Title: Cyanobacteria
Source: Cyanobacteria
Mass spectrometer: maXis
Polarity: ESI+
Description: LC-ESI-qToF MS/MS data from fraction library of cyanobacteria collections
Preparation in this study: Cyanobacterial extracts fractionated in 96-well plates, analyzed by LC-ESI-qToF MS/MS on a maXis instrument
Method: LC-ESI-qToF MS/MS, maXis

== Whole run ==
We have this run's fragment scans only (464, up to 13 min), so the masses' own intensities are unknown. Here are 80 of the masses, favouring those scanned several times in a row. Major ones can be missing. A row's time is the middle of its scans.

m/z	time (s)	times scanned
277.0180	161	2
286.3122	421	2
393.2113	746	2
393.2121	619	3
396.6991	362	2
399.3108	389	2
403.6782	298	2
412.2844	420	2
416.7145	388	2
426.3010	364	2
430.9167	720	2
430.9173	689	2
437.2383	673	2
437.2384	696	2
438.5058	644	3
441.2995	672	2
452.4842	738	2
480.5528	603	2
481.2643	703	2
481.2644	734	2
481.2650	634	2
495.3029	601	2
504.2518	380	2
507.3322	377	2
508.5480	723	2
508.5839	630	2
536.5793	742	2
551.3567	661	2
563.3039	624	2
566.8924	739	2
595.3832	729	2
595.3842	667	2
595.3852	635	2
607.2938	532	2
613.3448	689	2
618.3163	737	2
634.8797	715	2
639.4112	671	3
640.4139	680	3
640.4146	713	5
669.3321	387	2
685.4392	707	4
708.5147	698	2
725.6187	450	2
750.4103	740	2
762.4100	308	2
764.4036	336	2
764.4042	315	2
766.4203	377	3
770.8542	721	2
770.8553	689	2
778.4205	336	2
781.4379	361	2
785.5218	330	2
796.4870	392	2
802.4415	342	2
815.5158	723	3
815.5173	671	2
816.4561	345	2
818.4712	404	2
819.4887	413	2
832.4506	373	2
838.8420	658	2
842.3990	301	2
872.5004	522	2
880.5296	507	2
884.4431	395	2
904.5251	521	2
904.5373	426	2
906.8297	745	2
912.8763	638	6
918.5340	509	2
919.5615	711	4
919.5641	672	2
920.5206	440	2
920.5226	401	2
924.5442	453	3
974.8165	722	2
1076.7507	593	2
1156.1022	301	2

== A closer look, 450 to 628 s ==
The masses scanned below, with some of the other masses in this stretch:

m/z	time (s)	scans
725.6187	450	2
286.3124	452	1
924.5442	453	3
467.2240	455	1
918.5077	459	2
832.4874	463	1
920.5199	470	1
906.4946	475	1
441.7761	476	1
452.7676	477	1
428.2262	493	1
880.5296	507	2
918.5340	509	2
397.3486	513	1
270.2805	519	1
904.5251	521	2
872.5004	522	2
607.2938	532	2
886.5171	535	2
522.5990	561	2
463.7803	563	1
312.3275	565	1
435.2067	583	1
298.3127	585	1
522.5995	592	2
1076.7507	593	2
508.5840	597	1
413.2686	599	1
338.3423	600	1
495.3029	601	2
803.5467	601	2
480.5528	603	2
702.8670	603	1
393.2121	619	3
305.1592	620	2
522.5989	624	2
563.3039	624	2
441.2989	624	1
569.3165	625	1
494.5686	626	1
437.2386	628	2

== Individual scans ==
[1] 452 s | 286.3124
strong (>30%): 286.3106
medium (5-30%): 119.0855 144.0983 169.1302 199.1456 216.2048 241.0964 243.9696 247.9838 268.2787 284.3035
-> Best ion formula, uncertain: C18H40NO+. A better scan would help confirm this.

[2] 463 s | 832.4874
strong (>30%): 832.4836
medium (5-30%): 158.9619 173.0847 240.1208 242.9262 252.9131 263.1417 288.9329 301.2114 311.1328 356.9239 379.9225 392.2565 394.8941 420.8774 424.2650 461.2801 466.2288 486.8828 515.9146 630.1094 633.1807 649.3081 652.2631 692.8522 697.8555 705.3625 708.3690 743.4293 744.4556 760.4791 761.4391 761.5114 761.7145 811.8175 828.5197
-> Best ion formula, uncertain: C44H67N5NaO9+. Another ion of the same compound would help confirm this.

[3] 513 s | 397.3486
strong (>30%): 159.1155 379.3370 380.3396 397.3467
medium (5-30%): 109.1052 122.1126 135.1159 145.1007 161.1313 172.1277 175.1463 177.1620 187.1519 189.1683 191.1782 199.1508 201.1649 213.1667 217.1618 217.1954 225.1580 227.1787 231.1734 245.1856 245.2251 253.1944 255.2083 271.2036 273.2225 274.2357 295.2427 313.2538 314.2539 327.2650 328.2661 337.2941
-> Best ion formula, uncertain: C28H45O+. Confidence 0.60.
Peaks:
135.1159 C10H15+
145.1007 C11H13+
159.1155 C12H15+
161.1313 C12H17+
175.1463 C13H19+
177.1620 C13H21+
191.1782 C14H23+
201.1649 C15H21+
217.1954 C16H25+
227.1787 C17H23+
231.1734 C16H23O+
245.2251 C18H29+
253.1944 C19H25+
255.2083 C19H27+
271.2036 C19H27O+
273.2225 C19H29O+
295.2427 C22H31+
313.2538 C22H33O+ (C6H12 lost)
327.2650 C23H35O+ (C5H10 lost)
379.3370 C28H43+ (H2O lost)
397.3467 C28H45O+ precursor
Structure candidates for C28H44O [M+H]+, most likely first:
CC1=C(C=CC2=CCCC3(C)C2CCC3C(C)C=CC(C)C(C)C)CC(O)CC1 5%
Ergosterol, CC(C)C(C)C=CC(C)C1CCC2C3=CC=C4CC(O)CCC4(C)C3CCC21C 4%
CC1=CCC(O)CC1=CC=C1CCCC2(C)C1CCC2C(C)C=CC(C)C(C)C 4%
C=C(C)C(C)CCC(C)C1CCC2C3=CC=C4CC(O)CCC4(C)C3CCC21C 4%
none of these 83%

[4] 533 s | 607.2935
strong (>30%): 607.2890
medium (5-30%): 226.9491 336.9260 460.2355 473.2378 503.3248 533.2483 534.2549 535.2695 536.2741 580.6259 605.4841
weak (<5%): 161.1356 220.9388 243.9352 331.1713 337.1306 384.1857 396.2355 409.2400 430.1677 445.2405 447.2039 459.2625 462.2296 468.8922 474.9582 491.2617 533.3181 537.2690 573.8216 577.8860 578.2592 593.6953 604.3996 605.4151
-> Best ion formula, uncertain: C36H39N4O5+. Another ion of the same compound would help confirm this. Confidence 0.62.
Peaks:
331.1713 C23H23O2+
445.2405 C30H29N4+
460.2355 C31H30N3O+
462.2296 C28H32NO5+
535.2695 C33H35N4O3+ (C3H4O2 lost)
536.2741 C35H38NO4+ (CHN3O lost)
578.2592 C35H36N3O5+ (CH3N lost)
607.2890 C36H39N4O5+ precursor

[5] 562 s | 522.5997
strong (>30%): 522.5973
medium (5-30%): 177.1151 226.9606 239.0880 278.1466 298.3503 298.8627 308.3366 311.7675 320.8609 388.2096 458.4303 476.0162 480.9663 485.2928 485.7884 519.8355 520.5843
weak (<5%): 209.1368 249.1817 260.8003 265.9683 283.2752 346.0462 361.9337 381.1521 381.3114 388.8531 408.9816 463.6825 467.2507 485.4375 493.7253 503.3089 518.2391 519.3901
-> Best ion formula, uncertain: C36H76N+. A better scan would help confirm this.

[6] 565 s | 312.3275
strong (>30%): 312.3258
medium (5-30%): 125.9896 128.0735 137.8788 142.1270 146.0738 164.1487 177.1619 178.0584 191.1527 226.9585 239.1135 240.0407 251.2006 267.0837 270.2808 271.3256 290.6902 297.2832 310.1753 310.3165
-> Best ion formula, uncertain: C20H42NO+. A better scan would help confirm this.

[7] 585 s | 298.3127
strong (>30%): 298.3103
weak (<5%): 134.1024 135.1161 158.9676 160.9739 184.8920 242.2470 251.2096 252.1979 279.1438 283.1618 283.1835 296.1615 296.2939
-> Best ion formula, uncertain: C19H40NO+. A better scan would help confirm this.

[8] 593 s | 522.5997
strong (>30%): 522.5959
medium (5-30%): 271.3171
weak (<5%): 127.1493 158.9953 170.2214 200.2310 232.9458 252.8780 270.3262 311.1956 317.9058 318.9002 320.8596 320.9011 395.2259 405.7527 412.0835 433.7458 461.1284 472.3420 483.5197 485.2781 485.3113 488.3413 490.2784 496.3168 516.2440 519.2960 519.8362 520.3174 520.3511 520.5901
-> Best ion formula, uncertain: C36H76N+. A better scan would help confirm this.

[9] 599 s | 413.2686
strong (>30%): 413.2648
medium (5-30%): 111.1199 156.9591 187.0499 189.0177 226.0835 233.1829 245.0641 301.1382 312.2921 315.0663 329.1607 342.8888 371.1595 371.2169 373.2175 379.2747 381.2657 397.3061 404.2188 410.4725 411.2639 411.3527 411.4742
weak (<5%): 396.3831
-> Best ion formula, uncertain: C24H38NaO4+. A better scan would help confirm this.

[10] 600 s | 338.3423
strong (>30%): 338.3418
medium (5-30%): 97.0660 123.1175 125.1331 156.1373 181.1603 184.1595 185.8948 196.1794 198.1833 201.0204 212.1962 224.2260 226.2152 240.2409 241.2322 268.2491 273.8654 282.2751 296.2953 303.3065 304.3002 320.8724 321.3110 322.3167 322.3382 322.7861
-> Best ion formula, uncertain: C22H44NO+.

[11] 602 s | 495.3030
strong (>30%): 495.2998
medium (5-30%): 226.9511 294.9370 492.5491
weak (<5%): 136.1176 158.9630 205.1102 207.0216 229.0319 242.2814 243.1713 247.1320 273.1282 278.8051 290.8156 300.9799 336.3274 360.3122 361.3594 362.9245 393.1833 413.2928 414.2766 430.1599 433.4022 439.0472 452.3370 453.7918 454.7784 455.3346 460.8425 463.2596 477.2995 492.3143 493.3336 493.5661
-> The ion is C29H45NaO3P+. Another ion of the same compound would help confirm this.

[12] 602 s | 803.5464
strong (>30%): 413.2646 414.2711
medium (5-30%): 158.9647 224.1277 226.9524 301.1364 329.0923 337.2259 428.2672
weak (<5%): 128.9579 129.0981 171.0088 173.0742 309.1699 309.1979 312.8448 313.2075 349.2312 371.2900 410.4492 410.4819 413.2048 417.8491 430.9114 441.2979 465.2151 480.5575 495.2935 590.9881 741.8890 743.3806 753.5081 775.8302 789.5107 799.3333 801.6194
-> Best ion formula, uncertain: C48H76NaO8+. A better scan would help confirm this. Confidence 0.83.
Peaks:
337.2259 C16H33O7+
349.2312 C19H34NaO4+
413.2048 C26H30NaO3+

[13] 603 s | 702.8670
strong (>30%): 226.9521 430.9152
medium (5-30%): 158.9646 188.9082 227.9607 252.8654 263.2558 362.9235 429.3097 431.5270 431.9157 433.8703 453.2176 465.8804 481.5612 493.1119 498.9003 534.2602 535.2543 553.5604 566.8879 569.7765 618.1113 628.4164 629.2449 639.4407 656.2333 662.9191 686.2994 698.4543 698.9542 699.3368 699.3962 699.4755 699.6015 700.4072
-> Likely salt cluster ion. A better scan would help confirm this. Confidence 0.89.

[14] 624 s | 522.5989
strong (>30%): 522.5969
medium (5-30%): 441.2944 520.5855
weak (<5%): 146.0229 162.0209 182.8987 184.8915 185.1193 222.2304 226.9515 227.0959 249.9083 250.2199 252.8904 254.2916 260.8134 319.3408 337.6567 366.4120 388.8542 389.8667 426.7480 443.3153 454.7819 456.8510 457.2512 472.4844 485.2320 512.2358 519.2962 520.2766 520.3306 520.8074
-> Best ion formula, uncertain: C36H76N+. A better scan would help confirm this.

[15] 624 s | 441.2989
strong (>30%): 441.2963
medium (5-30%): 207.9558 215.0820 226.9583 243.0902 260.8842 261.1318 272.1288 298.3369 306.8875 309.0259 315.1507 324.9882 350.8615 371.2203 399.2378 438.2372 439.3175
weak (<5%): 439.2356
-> Best ion formula, uncertain: C26H42NaO4+. A better scan would help confirm this.

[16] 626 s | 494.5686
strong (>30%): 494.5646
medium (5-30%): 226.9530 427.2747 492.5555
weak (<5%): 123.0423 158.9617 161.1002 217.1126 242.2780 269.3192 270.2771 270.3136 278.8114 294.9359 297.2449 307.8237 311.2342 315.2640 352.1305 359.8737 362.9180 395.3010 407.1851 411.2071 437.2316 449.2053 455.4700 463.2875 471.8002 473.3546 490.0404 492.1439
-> Best ion formula, uncertain: C34H72N+. A better scan would help confirm this.

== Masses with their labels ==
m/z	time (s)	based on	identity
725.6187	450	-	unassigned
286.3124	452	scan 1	tentatively C18H40NO+
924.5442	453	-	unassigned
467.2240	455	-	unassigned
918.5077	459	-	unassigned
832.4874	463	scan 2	tentatively C44H67N5NaO9+
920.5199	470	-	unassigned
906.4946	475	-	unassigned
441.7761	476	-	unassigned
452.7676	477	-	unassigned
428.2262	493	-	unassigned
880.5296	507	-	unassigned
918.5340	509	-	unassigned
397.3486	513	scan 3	tentatively C28H45O+
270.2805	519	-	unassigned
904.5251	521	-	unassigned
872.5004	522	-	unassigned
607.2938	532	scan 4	tentatively C36H39N4O5+
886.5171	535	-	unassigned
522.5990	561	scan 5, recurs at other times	tentatively C36H76N+ (perhaps background, or a peak's tail)
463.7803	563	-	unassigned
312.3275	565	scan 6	tentatively C20H42NO+
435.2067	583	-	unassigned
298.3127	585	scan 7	tentatively C19H40NO+
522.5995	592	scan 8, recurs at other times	tentatively C36H76N+ (perhaps background, or a peak's tail)
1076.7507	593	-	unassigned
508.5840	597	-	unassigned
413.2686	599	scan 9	tentatively C24H38NaO4+
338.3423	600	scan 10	tentatively C22H44NO+
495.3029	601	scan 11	probably C29H45NaO3P+
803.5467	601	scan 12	tentatively C48H76NaO8+
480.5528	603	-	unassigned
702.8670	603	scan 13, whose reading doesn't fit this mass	unassigned
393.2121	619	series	likely a PEG-type polymer or detergent, one of a series 44.026 Da apart in neutral mass
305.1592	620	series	likely a PEG-type polymer or detergent, one of a series 44.026 Da apart in neutral mass
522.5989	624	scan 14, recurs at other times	tentatively C36H76N+ (perhaps background, or a peak's tail)
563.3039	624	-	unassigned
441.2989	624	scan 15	tentatively C26H42NaO4+
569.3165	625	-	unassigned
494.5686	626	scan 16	tentatively C34H72N+
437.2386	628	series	likely a PEG-type polymer or detergent, one of a series 44.026 Da apart in neutral mass